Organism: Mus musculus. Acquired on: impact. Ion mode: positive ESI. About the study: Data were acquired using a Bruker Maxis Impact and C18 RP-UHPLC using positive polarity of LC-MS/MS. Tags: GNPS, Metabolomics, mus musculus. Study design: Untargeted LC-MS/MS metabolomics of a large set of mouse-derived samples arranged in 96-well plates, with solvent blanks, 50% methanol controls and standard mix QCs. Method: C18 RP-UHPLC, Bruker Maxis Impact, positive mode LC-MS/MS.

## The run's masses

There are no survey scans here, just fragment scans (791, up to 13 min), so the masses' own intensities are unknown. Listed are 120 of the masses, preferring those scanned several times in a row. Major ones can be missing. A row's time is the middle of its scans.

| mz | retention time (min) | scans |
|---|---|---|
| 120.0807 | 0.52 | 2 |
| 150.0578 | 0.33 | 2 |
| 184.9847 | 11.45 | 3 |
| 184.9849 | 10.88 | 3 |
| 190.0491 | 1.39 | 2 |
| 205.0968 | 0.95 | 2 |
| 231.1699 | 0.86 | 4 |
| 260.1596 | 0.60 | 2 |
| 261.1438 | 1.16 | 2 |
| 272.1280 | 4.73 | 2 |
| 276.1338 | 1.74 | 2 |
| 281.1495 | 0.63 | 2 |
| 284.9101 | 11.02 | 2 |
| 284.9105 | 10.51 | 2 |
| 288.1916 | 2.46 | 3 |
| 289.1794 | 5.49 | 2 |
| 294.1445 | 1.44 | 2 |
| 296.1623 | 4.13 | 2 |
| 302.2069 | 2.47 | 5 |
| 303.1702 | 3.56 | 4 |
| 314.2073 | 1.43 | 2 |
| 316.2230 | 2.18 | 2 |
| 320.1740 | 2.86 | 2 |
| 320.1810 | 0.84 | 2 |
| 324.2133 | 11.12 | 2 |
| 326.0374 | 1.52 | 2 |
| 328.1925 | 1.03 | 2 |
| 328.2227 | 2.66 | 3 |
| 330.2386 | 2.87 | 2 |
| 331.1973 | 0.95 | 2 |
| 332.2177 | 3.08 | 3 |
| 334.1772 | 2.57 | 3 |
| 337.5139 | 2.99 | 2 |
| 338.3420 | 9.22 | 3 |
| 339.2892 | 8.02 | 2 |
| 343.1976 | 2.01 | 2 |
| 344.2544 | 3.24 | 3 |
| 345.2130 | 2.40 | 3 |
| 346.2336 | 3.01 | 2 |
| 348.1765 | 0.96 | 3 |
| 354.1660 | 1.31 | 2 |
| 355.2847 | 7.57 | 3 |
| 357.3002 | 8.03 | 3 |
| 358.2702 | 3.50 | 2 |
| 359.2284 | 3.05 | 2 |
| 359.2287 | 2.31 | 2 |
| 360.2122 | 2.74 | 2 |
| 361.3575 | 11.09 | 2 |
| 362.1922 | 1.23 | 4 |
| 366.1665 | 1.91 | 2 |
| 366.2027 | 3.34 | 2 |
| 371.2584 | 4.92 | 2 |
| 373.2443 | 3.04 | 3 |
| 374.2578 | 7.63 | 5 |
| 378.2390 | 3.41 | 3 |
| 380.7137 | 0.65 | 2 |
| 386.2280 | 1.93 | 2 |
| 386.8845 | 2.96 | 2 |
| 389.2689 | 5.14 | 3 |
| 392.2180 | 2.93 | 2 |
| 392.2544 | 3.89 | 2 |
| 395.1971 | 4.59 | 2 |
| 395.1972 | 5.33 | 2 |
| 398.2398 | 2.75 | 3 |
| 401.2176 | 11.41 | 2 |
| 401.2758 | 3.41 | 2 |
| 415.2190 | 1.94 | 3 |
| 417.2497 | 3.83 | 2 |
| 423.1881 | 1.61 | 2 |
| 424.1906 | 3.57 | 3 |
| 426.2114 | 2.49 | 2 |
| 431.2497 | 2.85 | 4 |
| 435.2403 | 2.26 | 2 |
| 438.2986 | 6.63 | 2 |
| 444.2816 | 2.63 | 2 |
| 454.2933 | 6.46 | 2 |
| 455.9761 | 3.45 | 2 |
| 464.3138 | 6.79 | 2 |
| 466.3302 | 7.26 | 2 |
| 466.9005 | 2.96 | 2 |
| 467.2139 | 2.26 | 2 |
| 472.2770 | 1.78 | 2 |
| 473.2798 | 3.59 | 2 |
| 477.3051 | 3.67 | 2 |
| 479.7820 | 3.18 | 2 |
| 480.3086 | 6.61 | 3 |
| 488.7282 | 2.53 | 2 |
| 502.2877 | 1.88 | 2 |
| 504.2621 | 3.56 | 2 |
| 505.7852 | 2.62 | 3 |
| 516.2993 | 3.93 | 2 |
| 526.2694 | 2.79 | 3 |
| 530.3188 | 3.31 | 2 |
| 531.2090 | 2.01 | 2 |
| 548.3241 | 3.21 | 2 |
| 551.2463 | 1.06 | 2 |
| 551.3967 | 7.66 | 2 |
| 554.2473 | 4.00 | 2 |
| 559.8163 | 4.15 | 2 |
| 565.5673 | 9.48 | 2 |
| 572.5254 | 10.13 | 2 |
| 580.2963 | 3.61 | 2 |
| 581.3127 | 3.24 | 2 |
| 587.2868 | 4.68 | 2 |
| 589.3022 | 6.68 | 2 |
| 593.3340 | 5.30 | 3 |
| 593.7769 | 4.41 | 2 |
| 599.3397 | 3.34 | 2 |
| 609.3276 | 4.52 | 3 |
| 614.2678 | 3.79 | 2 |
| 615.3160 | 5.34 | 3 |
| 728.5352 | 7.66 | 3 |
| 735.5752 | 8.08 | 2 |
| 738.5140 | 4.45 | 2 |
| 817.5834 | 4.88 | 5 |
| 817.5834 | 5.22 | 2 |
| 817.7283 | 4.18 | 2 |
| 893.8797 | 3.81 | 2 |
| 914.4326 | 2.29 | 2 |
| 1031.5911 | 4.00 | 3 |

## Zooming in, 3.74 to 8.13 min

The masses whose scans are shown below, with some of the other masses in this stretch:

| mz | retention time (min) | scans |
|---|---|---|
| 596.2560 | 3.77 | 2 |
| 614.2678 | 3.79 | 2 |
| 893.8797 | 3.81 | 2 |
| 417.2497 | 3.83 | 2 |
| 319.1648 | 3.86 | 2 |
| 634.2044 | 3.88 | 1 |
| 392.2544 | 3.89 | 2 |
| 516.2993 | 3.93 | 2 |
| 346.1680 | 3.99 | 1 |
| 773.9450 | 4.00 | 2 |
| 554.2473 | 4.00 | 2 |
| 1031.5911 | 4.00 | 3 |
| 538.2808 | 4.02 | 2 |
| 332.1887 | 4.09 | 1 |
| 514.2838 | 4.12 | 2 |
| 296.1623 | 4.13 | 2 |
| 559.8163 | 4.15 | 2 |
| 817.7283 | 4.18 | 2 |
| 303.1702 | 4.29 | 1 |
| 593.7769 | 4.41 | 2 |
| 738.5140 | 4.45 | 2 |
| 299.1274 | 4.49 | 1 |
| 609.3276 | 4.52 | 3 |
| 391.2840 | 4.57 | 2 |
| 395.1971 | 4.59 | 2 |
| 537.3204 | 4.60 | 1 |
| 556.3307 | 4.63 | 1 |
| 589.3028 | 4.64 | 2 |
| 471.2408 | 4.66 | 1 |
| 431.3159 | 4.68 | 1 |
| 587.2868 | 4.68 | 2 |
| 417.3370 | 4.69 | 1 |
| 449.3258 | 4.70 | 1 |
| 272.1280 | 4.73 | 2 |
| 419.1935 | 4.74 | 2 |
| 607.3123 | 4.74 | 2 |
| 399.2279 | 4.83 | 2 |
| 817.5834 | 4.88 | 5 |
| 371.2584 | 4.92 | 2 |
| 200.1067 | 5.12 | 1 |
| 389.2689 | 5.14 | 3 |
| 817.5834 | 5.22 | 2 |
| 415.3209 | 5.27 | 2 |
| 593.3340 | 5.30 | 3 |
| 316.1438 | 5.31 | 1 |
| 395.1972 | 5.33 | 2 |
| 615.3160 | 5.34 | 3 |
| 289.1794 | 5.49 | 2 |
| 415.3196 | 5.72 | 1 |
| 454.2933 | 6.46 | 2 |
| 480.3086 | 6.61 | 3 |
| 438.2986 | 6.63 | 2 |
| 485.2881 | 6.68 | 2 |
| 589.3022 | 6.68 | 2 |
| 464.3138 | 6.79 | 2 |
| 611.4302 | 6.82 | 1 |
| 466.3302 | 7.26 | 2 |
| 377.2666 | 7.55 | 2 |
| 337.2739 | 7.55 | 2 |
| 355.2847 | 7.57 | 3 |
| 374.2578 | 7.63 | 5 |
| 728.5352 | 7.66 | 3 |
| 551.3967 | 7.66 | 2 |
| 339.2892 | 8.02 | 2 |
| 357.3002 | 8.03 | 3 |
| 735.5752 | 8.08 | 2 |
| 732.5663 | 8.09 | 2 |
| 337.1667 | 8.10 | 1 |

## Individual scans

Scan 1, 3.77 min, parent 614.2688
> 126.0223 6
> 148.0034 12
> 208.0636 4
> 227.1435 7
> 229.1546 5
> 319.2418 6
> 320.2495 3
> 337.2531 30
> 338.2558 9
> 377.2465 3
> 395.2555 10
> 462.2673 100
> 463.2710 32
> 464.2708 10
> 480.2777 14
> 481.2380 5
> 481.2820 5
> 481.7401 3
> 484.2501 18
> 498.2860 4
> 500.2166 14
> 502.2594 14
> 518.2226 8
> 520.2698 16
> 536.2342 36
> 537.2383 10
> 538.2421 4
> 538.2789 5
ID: Ranked ion formulas (unconfirmed): C35H40N3O5S+, score 0.08.

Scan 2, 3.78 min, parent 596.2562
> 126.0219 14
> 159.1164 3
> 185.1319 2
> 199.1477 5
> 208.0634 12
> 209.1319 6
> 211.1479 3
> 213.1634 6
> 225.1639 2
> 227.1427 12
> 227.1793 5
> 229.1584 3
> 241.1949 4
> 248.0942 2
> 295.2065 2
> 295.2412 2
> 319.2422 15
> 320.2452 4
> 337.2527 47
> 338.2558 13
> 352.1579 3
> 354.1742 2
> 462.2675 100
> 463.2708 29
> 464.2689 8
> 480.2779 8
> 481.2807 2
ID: [M+H]+ of C26H45NO10S2; a weak lead is 3-Sulfocholyltaurine, CC(CCC(=O)NCCS(=O)(=O)O)C1CCC2C3C(O)CC4CC(OS(=O)(=O)O)CCC4(C)C3CC(O)C12C or something close to it. Likely class: Steroids and steroid derivatives.
Structure candidates for C26H45NO10S2 [M+H]+, most likely first:
3-Sulfocholyltaurine, CC(CCC(=O)NCCS(=O)(=O)O)C1CCC2C3C(O)CC4CC(OS(=O)(=O)O)CCC4(C)C3CC(O)C12C: 0.40
CC(CCC(=O)NCCS(=O)(=O)O)C1CCC2C3C(OS(=O)(=O)O)CC4CC(O)CCC4(C)C3CC(O)C12C: 0.13
CC(CCC(=O)NCCS(=O)(=O)O)C1CCC2C3C(OS(=O)(=O)O)C(O)C4CC(O)CCC4(C)C3CCC12C: 0.06
none of these: 0.41
Assigned peaks:
480.2779 C22H42NO10+
464.2689 C22H42NO7S+
462.2675 C22H40NO9+
337.2527 C24H33O+
319.2422 C24H31+
227.1793 C17H23+
227.1427 C16H19O+
213.1634 C16H21+
209.1319 C16H17+
208.0634 C7H14NO4S+
199.1477 C15H19+
126.0219 C2H8NO3S+

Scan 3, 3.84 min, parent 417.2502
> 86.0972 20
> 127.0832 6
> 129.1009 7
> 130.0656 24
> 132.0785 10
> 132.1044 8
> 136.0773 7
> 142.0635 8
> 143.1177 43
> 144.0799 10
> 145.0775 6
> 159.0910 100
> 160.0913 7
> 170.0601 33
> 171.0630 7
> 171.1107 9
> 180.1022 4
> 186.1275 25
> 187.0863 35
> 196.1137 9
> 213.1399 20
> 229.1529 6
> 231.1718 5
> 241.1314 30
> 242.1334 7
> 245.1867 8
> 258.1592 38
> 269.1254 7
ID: [M+H]+ of C22H32N4O4; a weak lead is CC(C)CC(NC(=O)C(NC(=O)C(N)Cc1c[nH]c2ccccc12)C(C)C)C(=O)O or something close to it.
Structure candidates for C22H32N4O4 [M+H]+, most likely first:
CC(C)CC(NC(=O)C(NC(=O)C(N)Cc1c[nH]c2ccccc12)C(C)C)C(=O)O: 0.24
CCC(C)C(NC(=O)C(NC(=O)C(N)Cc1c[nH]c2ccccc12)C(C)C)C(=O)O: 0.07
none of these: 0.69
Assigned peaks:
258.1592 C15H20N3O+
241.1314 C12H19NO4+•
187.0863 C11H11N2O+
186.1275 C13H16N+
180.1022 C10H14NO2+
170.0601 C11H8NO+
159.0910 C10H11N2+
144.0799 C10H10N+
143.1177 C7H15N2O+
130.0656 C9H8N+
86.0972 C5H12N+

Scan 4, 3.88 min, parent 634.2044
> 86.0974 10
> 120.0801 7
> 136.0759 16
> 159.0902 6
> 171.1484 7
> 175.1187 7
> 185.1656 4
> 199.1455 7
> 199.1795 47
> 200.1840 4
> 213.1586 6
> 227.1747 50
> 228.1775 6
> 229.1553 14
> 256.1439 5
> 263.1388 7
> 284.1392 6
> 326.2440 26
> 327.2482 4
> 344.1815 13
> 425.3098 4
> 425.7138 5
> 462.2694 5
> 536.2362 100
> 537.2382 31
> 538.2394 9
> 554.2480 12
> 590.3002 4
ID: Precursor loses SO3 to 554.2480. Small ions: 136.0759 C8H10NO+.

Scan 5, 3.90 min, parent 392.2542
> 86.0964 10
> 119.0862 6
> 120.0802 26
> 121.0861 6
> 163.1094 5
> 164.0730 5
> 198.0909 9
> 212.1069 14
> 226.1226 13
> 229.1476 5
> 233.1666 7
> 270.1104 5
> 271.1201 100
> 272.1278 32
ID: Best ion formula, uncertain: C21H34N3O4+. A better scan would help confirm this. Much of the strong signal is not assigned to this ion.

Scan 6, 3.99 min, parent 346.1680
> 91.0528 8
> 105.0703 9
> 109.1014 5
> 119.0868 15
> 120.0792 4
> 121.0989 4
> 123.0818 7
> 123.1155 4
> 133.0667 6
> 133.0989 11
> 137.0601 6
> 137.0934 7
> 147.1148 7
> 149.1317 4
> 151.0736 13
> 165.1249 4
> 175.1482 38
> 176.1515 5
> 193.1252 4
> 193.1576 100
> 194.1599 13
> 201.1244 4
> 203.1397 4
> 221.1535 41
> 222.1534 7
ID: Small ions: 137.0601 C8H9O2+, 105.0703 C8H9+.

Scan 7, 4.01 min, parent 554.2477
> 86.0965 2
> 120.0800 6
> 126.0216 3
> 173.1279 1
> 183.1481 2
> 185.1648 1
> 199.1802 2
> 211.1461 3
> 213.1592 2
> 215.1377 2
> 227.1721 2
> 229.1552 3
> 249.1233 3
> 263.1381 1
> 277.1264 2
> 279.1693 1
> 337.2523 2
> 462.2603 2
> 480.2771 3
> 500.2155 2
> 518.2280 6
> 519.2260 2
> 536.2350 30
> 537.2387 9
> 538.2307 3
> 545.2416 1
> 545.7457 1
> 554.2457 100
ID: Precursor loses H2O to 536.2350. Small ions: 86.0965 C5H12N+.

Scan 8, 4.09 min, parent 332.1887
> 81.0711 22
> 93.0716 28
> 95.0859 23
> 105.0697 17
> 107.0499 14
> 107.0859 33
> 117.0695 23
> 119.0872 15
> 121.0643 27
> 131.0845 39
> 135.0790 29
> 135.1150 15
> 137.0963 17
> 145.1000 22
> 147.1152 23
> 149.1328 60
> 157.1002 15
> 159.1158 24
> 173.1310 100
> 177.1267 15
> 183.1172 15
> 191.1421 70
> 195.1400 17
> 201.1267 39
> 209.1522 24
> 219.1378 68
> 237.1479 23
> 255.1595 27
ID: Composition C16H30NO4S+; not identified further.
Assigned peaks:
255.1595 C14H23O4+ (C2H7NS lost)
237.1479 C14H21O3+
219.1378 C14H19O2+
201.1267 C14H17O+
191.1421 C13H19O+
183.1172 C14H15+
177.1267 C12H17O+
159.1158 C12H15+
157.1002 C12H13+
149.1328 C11H17+
145.1000 C11H13+
137.0963 C9H13O+
131.0845 C10H11+
121.0643 C8H9O+
117.0695 C9H9+
107.0859 C8H11+
107.0499 C7H7O+
105.0697 C8H9+
95.0859 C7H11+

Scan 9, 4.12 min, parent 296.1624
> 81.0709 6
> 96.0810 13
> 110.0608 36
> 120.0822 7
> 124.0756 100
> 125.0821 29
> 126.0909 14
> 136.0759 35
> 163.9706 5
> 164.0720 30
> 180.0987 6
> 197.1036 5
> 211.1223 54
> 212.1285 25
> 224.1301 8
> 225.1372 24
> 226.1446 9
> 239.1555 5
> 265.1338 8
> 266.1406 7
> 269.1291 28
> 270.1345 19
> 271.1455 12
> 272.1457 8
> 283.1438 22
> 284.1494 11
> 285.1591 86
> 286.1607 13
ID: Small ions: 136.0759 C8H10NO+, 126.0909 C7H12NO+, 125.0821 C5H9N4+, 124.0756 C7H10NO+, 96.0810 C6H10N+.

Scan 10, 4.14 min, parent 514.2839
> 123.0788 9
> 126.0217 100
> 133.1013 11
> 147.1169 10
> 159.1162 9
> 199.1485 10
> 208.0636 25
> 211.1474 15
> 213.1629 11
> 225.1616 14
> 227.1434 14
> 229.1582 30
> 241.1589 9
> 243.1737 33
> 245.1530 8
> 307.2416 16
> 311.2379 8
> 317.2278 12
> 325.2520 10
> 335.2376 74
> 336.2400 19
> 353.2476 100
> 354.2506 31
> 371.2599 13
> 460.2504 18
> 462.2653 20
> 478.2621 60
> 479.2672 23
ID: Tentatively 7-oxo-taurodeoxycholate, CC(CCC(=O)NCCS(=O)(=O)O)C1CCC2C3C(=O)CC4CC(O)CCC4(C)C3CC(O)C12C (C26H43NO7S, [M+H]+).
Structure candidates for C26H43NO7S [M+H]+, most likely first:
7-oxo-taurodeoxycholate, CC(CCC(=O)NCCS(=O)(=O)O)C1CCC2C3C(=O)CC4CC(O)CCC4(C)C3CC(O)C12C: 0.67
none of these: 0.33
Assigned peaks:
478.2621 C26H40NO5S+ (2 H2O lost)
460.2504 C26H38NO4S+ (3 H2O lost)
371.2599 C21H39O3S+
353.2476 C24H33O2+
335.2376 C24H31O+
325.2520 C23H33O+
317.2278 C21H33S+
307.2416 C23H31+
245.1530 C16H21O2+
243.1737 C17H23O+
241.1589 C17H21O+
229.1582 C16H21O+
227.1434 C16H19O+
213.1629 C16H21+
211.1474 C16H19+
208.0636 C7H14NO4S+
199.1485 C15H19+
159.1162 C12H15+
147.1169 C11H15+
133.1013 C10H13+
126.0217 C2H8NO3S+

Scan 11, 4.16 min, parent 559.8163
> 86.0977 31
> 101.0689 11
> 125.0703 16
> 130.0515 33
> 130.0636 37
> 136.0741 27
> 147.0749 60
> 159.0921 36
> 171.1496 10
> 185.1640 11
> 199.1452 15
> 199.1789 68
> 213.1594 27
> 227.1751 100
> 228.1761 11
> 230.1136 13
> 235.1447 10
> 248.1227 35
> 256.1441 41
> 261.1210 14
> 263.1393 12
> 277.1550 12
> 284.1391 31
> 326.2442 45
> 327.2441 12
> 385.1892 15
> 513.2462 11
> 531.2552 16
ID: Small ions: 171.1496 C9H19N2O+, 159.0921 C10H11N2+.

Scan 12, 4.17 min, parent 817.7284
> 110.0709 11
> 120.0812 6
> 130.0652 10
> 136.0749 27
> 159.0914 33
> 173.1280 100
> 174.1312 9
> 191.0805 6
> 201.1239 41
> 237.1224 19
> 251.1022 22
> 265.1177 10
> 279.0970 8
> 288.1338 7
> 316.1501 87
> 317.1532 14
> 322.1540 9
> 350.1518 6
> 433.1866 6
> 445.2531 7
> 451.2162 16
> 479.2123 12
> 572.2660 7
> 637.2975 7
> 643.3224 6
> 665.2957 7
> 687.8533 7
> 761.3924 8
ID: Small ions: 173.1280 C8H17N2O2+, 159.0914 C10H11N2+, 130.0652 C9H8N+, 110.0709 C5H8N3+.

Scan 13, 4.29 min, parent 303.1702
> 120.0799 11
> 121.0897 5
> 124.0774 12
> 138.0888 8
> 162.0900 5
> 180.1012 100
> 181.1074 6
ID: Best ion formula, uncertain: C17H23N2O3+. This spectrum alone may not be enough to confirm it.
Structure candidates for C17H22N2O3 [M+H]+, most likely first:
CCC1=C(C)C(=O)NC1=Cc1[nH]c(C)c(CCC(=O)O)c1C: 0.11
none of these: 0.89
Assigned peaks:
180.1012 C10H14NO2+
162.0900 C10H12NO+

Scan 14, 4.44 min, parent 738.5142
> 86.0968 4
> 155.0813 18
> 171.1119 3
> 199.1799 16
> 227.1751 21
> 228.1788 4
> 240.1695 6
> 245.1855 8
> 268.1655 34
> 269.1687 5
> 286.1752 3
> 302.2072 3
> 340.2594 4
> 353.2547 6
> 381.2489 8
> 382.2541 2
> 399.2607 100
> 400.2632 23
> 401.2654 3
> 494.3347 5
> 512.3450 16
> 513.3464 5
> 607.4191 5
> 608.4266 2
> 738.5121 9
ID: C37H68N7O8+; most likely C37H67N7O8 as [M+H]+. No structure assigned.
Assigned peaks:
738.5121 C37H68N7O8+ (precursor)
353.2547 C18H33N4O3+
340.2594 C18H34N3O3+
268.1655 C13H22N3O3+
245.1855 C12H25N2O3+
240.1695 C12H22N3O2+
227.1751 C12H23N2O2+
199.1799 C11H23N2O+
155.0813 C7H11N2O2+

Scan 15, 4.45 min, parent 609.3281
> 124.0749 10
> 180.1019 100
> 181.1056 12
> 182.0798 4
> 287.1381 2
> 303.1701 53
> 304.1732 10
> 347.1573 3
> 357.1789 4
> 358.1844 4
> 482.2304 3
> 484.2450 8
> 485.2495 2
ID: C33H45N4O7+; most likely C33H44N4O7 as [M+H]+. No structure assigned. Likely class: Tetrapyrroles and derivatives.
Assigned peaks:
358.1844 C17H28NO7+
303.1701 C17H23N2O3+
180.1019 C10H14NO2+
124.0749 C7H10NO+

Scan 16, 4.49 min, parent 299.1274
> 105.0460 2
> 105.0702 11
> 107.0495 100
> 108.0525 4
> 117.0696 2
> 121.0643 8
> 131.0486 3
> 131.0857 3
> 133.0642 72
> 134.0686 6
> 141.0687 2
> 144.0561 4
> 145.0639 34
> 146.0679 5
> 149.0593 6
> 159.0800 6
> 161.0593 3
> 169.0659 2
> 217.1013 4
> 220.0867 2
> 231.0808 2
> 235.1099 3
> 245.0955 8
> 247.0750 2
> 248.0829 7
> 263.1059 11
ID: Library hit: Enterolactone; C18H18O4; [M+H]+; O=C1OCC(Cc2cccc(O)c2)C1Cc1cccc(O)c1. (Lignans, neolignans and related compounds > Furanoid lignans).
Assigned peaks:
263.1059 C18H15O2+ (2 H2O lost)
245.0955 C18H13O+ (3 H2O lost)
217.1013 C17H13+
161.0593 C10H9O2+
159.0800 C11H11O+
149.0593 C9H9O2+
145.0639 C10H9O+
133.0642 C9H9O+
131.0486 C9H7O+
121.0643 C8H9O+
107.0495 C7H7O+ from *Cc1cccc(O)c1
105.0702 C8H9+

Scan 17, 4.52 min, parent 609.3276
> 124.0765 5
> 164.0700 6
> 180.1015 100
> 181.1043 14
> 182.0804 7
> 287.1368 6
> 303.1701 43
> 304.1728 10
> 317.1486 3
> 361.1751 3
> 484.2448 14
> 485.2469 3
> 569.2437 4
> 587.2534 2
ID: C33H45N4O7+; most likely C33H44N4O7 as [M+H]+. No structure assigned.
Assigned peaks:
303.1701 C17H23N2O3+
182.0804 C9H12NO3+
180.1015 C10H14NO2+
164.0700 C9H10NO2+

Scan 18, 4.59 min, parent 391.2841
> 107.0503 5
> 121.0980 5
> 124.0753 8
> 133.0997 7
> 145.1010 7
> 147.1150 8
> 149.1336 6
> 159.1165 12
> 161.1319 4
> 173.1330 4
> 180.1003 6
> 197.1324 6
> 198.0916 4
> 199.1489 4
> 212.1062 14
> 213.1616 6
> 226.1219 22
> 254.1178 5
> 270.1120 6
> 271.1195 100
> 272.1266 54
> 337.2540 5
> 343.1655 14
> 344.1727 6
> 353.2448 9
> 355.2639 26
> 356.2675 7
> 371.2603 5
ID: Composition C24H39O4+; not identified further. A better scan would help confirm this. Much of the strong signal is not assigned to this ion.

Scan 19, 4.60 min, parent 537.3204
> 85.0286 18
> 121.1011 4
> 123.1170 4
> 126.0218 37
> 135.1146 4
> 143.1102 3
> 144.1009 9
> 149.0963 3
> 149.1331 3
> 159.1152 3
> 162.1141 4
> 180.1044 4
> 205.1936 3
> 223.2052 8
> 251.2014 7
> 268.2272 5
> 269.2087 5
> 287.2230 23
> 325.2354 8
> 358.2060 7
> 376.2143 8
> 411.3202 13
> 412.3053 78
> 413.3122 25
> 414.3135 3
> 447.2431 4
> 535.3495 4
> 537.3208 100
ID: C25H49N2O8S+; most likely C25H48N2O8S as [M+H]+. No structure assigned. Likely class: Fatty Acyls.
Structure candidates for C25H48N2O8S [M+H]+, most likely first:
C[N+](C)(C)CC(CC(=O)[O-])OC(=O)CCCCCCCCCCCCCCC(=O)NCCS(=O)(=O)O (in silico): 0.22
none of these: 0.78
Assigned peaks:
537.3208 C25H49N2O8S+ (precursor)
412.3053 C23H42NO5+
411.3202 C23H43N2O4+
376.2143 C18H34NO5S+
325.2354 C19H33O4+
287.2230 C19H29NO+•
268.2272 C16H30NO2+
223.2052 C15H27O+
180.1044 C7H18NO2S+
149.1331 C11H17+
149.0963 C10H13O+
144.1009 C7H14NO2+
126.0218 C2H8NO3S+
123.1170 C9H15+
121.1011 C9H13+
85.0286 C4H5O2+

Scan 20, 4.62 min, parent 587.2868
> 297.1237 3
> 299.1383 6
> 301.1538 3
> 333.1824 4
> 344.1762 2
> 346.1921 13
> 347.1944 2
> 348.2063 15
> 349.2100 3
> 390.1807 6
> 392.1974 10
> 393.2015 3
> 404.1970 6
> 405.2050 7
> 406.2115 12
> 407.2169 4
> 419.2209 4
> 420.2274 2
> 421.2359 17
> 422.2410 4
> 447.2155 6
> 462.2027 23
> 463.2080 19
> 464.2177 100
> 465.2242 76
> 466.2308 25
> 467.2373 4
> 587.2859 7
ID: C33H39N4O6+; most likely C33H38N4O6 as [M+H]+. No structure assigned. Likely class: Tetrapyrroles and derivatives.
Structure candidates for C33H38N4O6 [M+H]+, most likely first:
C=CC1=C(C)C(Cc2[nH]c(C=c3[nH]c(=CC4=NC(=O)C(C)C4=CC)c(C)c3CCC(=O)O)c(CCC(=O)O)c2C)NC1=O: 0.22
none of these: 0.78
Assigned peaks:
587.2859 C33H39N4O6+ (precursor)
466.2308 C26H32N3O5+
464.2177 C26H30N3O5+
463.2080 C26H29N3O5+•
462.2027 C26H28N3O5+
447.2155 C28H31O5+
421.2359 C27H33O4+
406.2115 C24H28N3O3+
404.1970 C24H26N3O3+
390.1807 C23H24N3O3+
348.2063 C22H26N3O+
299.1383 C17H19N2O3+

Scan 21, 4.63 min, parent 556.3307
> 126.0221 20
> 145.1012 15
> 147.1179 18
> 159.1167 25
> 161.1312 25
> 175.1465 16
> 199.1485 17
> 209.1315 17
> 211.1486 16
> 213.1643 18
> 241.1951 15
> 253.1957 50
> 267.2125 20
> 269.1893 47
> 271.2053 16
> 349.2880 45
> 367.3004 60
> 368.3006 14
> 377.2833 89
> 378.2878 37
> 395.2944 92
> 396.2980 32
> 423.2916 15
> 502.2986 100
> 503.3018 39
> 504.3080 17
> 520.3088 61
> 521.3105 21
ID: Composition C29H50NO7S+; not identified further.
Assigned peaks:
520.3088 C29H46NO5S+ (2 H2O lost)
502.2986 C29H44NO4S+ (3 H2O lost)
423.2916 C25H43O3S+
395.2944 C27H39O2+
377.2833 C27H37O+
367.3004 C26H39O+
349.2880 C26H37+
271.2053 C19H27O+
269.1893 C19H25O+
267.2125 C17H31S+
253.1957 C19H25+
241.1951 C18H25+
213.1643 C16H21+
211.1486 C16H19+
209.1315 C16H17+
199.1485 C15H19+
161.1312 C12H17+
159.1167 C12H15+
145.1012 C11H13+
126.0221 C2H8NO3S+

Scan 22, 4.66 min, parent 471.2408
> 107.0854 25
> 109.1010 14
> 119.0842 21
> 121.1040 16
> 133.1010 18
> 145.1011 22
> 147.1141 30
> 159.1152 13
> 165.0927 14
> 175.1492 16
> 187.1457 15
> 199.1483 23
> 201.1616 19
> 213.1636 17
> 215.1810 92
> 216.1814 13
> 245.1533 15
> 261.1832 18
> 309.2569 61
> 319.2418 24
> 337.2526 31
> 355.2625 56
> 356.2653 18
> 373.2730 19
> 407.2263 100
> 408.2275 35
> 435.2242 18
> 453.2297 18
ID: Precursor loses H2O to 453.2297. Small ions: 145.1011 C11H13+, 133.1010 C10H13+, 109.1010 C8H13+, 107.0854 C8H11+.

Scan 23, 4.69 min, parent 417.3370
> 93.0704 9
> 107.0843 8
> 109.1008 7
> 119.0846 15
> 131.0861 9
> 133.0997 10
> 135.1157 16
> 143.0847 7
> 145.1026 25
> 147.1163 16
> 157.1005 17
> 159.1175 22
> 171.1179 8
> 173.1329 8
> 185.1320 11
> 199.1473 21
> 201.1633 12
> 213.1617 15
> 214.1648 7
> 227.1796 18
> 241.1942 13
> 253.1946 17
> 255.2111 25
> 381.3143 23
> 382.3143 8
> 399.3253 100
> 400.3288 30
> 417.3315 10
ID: Composition C27H45O3+; not identified further. Likely class: Steroids and steroid derivatives.
Structure candidates, most likely first:
Secalciferol, C=C1CCC(O)CC1=CC=C1CCCC2(C)C1CCC2C(C)CCC(O)C(C)(C)O as [M+H]+: 0.08
Latimerol, CC(CCCC(CO)CO)C1CCC2C3C(O)CC4CC(O)CCC4(C)C3CC(O)C12C as [M+H-2H2O]+: 0.06
Tacalcitol, C=C1C(=CC=C2CCCC3(C)C2CCC3C(C)CCC(O)C(C)C)CC(O)CC1O as [M+H]+: 0.05
none of these: 0.81
Assigned peaks:
417.3315 C27H45O3+ (precursor)
399.3253 C27H43O2+ (H2O lost)
381.3143 C27H41O+ (2 H2O lost)
255.2111 C19H27+
241.1942 C18H25+
227.1796 C17H23+
201.1633 C15H21+
199.1473 C15H19+
185.1320 C14H17+
173.1329 C13H17+
159.1175 C12H15+
157.1005 C12H13+
147.1163 C11H15+
143.0847 C11H11+
135.1157 C10H15+
131.0861 C10H11+
119.0846 C9H11+
109.1008 C8H13+
93.0704 C7H9+

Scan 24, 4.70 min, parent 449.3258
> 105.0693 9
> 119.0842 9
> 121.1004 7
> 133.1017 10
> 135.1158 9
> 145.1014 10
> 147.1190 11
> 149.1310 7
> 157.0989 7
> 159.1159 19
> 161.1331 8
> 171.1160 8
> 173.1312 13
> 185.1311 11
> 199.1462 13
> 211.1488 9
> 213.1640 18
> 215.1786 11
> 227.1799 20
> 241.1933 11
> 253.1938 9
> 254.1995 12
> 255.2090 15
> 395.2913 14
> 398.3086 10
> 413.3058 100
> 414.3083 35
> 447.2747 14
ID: Best ion formula, uncertain: C27H45O5+. This ion alone may not settle the call.
Assigned peaks:
413.3058 C27H41O3+ (2 H2O lost)
227.1799 C17H23+
215.1786 C16H23+
213.1640 C16H21+
173.1312 C13H17+
171.1160 C13H15+
161.1331 C12H17+
159.1159 C12H15+
145.1014 C11H13+
135.1158 C10H15+
133.1017 C10H13+
121.1004 C9H13+
105.0693 C8H9+

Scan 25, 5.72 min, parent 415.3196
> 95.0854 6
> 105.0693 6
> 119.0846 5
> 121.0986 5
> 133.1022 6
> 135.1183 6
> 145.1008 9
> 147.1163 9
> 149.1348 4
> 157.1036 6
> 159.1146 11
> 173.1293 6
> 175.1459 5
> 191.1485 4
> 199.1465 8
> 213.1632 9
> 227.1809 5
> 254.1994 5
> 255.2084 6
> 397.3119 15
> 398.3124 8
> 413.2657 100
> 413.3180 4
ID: Best ion formula, uncertain: C27H43O3+. A better scan would help confirm this. Much of the strong signal is not assigned to this ion.

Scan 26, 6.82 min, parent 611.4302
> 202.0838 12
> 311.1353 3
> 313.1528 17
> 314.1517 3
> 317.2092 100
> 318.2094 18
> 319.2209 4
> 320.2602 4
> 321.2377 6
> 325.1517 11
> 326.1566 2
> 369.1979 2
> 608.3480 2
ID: Best ion formula, uncertain: C36H60NaO6+.

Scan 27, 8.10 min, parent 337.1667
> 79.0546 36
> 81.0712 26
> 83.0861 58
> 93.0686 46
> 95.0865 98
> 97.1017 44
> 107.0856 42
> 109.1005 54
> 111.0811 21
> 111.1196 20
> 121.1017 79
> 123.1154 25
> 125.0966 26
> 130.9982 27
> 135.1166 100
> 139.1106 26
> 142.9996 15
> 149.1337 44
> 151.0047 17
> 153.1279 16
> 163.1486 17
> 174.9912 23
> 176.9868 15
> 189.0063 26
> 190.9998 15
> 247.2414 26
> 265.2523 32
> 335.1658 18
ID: Small ions: 135.1166 C10H15+, 109.1005 C8H13+, 107.0856 C8H11+, 97.1017 C7H13+, 83.0861 C6H11+, 79.0546 C6H7+.

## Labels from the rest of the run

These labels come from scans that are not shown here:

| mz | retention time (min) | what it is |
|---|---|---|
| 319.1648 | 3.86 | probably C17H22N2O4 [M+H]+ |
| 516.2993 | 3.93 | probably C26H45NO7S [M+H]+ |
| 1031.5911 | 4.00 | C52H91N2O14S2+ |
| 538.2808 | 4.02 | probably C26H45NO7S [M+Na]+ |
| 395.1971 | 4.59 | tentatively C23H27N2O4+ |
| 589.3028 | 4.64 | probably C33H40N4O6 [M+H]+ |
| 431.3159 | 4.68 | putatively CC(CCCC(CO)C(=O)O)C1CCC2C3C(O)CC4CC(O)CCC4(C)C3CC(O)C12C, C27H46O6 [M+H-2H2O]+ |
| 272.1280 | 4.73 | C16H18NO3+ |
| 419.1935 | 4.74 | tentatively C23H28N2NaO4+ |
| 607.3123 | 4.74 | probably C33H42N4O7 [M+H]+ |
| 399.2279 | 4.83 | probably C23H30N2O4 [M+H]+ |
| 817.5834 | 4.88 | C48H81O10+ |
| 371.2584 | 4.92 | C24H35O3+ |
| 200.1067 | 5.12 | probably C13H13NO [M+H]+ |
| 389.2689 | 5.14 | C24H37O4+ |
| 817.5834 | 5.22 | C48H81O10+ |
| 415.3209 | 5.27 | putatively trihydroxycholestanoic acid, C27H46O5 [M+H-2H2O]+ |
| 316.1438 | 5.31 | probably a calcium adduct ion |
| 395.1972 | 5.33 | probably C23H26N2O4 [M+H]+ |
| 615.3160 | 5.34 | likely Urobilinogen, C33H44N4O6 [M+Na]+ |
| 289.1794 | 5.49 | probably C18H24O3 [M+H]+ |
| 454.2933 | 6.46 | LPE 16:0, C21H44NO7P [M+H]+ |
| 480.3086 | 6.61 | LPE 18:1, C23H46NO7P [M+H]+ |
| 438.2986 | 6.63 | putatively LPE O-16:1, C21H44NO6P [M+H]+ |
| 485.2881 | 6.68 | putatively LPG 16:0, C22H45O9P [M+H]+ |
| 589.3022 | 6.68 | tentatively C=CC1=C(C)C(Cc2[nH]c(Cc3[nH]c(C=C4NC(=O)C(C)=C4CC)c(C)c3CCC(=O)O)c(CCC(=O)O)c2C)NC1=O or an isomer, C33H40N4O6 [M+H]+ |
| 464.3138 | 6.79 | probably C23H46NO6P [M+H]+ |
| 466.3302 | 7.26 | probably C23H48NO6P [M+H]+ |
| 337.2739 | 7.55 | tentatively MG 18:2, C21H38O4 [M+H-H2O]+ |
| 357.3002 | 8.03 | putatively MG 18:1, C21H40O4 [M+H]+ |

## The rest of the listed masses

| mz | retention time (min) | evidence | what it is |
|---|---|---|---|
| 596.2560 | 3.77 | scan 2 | tentatively 3-Sulfocholyltaurine or an isomer, C26H45NO10S2 [M+H]+ |
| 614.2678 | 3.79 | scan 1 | not assigned |
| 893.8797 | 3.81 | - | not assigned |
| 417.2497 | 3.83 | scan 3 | tentatively CC(C)CC(NC(=O)C(NC(=O)C(N)Cc1c[nH]c2ccccc12)C(C)C)C(=O)O or an isomer, C22H32N4O4 [M+H]+ |
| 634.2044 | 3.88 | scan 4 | not assigned |
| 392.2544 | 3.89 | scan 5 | tentatively C21H34N3O4+ (the spectrum may be mixed) |
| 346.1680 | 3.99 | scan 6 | not assigned |
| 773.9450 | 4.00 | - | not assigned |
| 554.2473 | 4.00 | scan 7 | not assigned |
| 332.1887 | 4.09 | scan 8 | C16H30NO4S+ |
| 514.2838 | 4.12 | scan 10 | tentatively 7-oxo-taurodeoxycholate, C26H43NO7S [M+H]+ |
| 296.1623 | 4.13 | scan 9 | not assigned |
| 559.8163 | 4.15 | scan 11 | not assigned |
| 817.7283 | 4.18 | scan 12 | not assigned |
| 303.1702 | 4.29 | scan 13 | tentatively C17H23N2O3+ |
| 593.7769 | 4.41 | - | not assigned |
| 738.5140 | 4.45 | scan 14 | probably C37H67N7O8 [M+H]+ |
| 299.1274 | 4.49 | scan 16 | putatively Enterolactone, C18H18O4 [M+H]+ |
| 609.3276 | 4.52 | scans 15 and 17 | probably C33H44N4O7 [M+H]+ |
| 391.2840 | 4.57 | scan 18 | probably C24H39O4+ (the spectrum may be mixed) |
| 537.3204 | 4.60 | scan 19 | probably C25H48N2O8S [M+H]+ |
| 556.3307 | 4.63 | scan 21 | C29H50NO7S+ |
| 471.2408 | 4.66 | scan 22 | not assigned |
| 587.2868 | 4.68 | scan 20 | probably C33H38N4O6 [M+H]+ |
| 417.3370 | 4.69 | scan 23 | C27H45O3+ |
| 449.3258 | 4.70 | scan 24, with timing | probably [M+H-H2O]+ of the molecule that gives 431.3159 (C27H46O6) |
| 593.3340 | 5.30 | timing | probably [M+H]+ of the molecule that gives 615.3160 (likely Urobilinogen) |
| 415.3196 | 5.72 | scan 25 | tentatively C27H43O3+ (the spectrum may be mixed) |
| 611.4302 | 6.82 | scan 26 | tentatively C36H60NaO6+ |
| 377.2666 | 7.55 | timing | probably [M+Na]+ of the molecule that gives 337.2739 (tentatively MG 18:2) |
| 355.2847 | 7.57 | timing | probably [M+H]+ of the molecule that gives 337.2739 (tentatively MG 18:2) |
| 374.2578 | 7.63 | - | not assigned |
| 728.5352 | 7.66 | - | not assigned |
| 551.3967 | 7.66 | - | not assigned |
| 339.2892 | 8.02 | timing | probably [M+H-H2O]+ of the molecule that gives 357.3002 (putatively MG 18:1) |
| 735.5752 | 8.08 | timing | probably [2M+Na]+ of the molecule that gives 357.3002 (putatively MG 18:1) |
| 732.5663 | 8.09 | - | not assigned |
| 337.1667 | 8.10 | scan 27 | not assigned |

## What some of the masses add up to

- At 4.68 min, 2 masses probably come from one molecule, putatively CC(CCCC(CO)C(=O)O)C1CCC2C3C(O)CC4CC(O)CCC4(C)C3CC(O)C12C (C27H46O6): 431.3159 [M+H-2H2O]+ and 449.3258 [M+H-H2O]+.
- At 5.34 min, 2 masses probably come from one molecule, likely Urobilinogen (C33H44N4O6): 615.3160 [M+Na]+ and 593.3340 [M+H]+.
- At 7.55 min, 3 masses probably come from one molecule, tentatively MG 18:2 (C21H38O4): 337.2739 [M+H-H2O]+, 355.2847 [M+H]+ and 377.2666 [M+Na]+.
- At 8.03 min, 3 masses probably come from one molecule, putatively MG 18:1 (C21H40O4): 357.3002 [M+H]+, 339.2892 [M+H-H2O]+ and 735.5752 [2M+Na]+.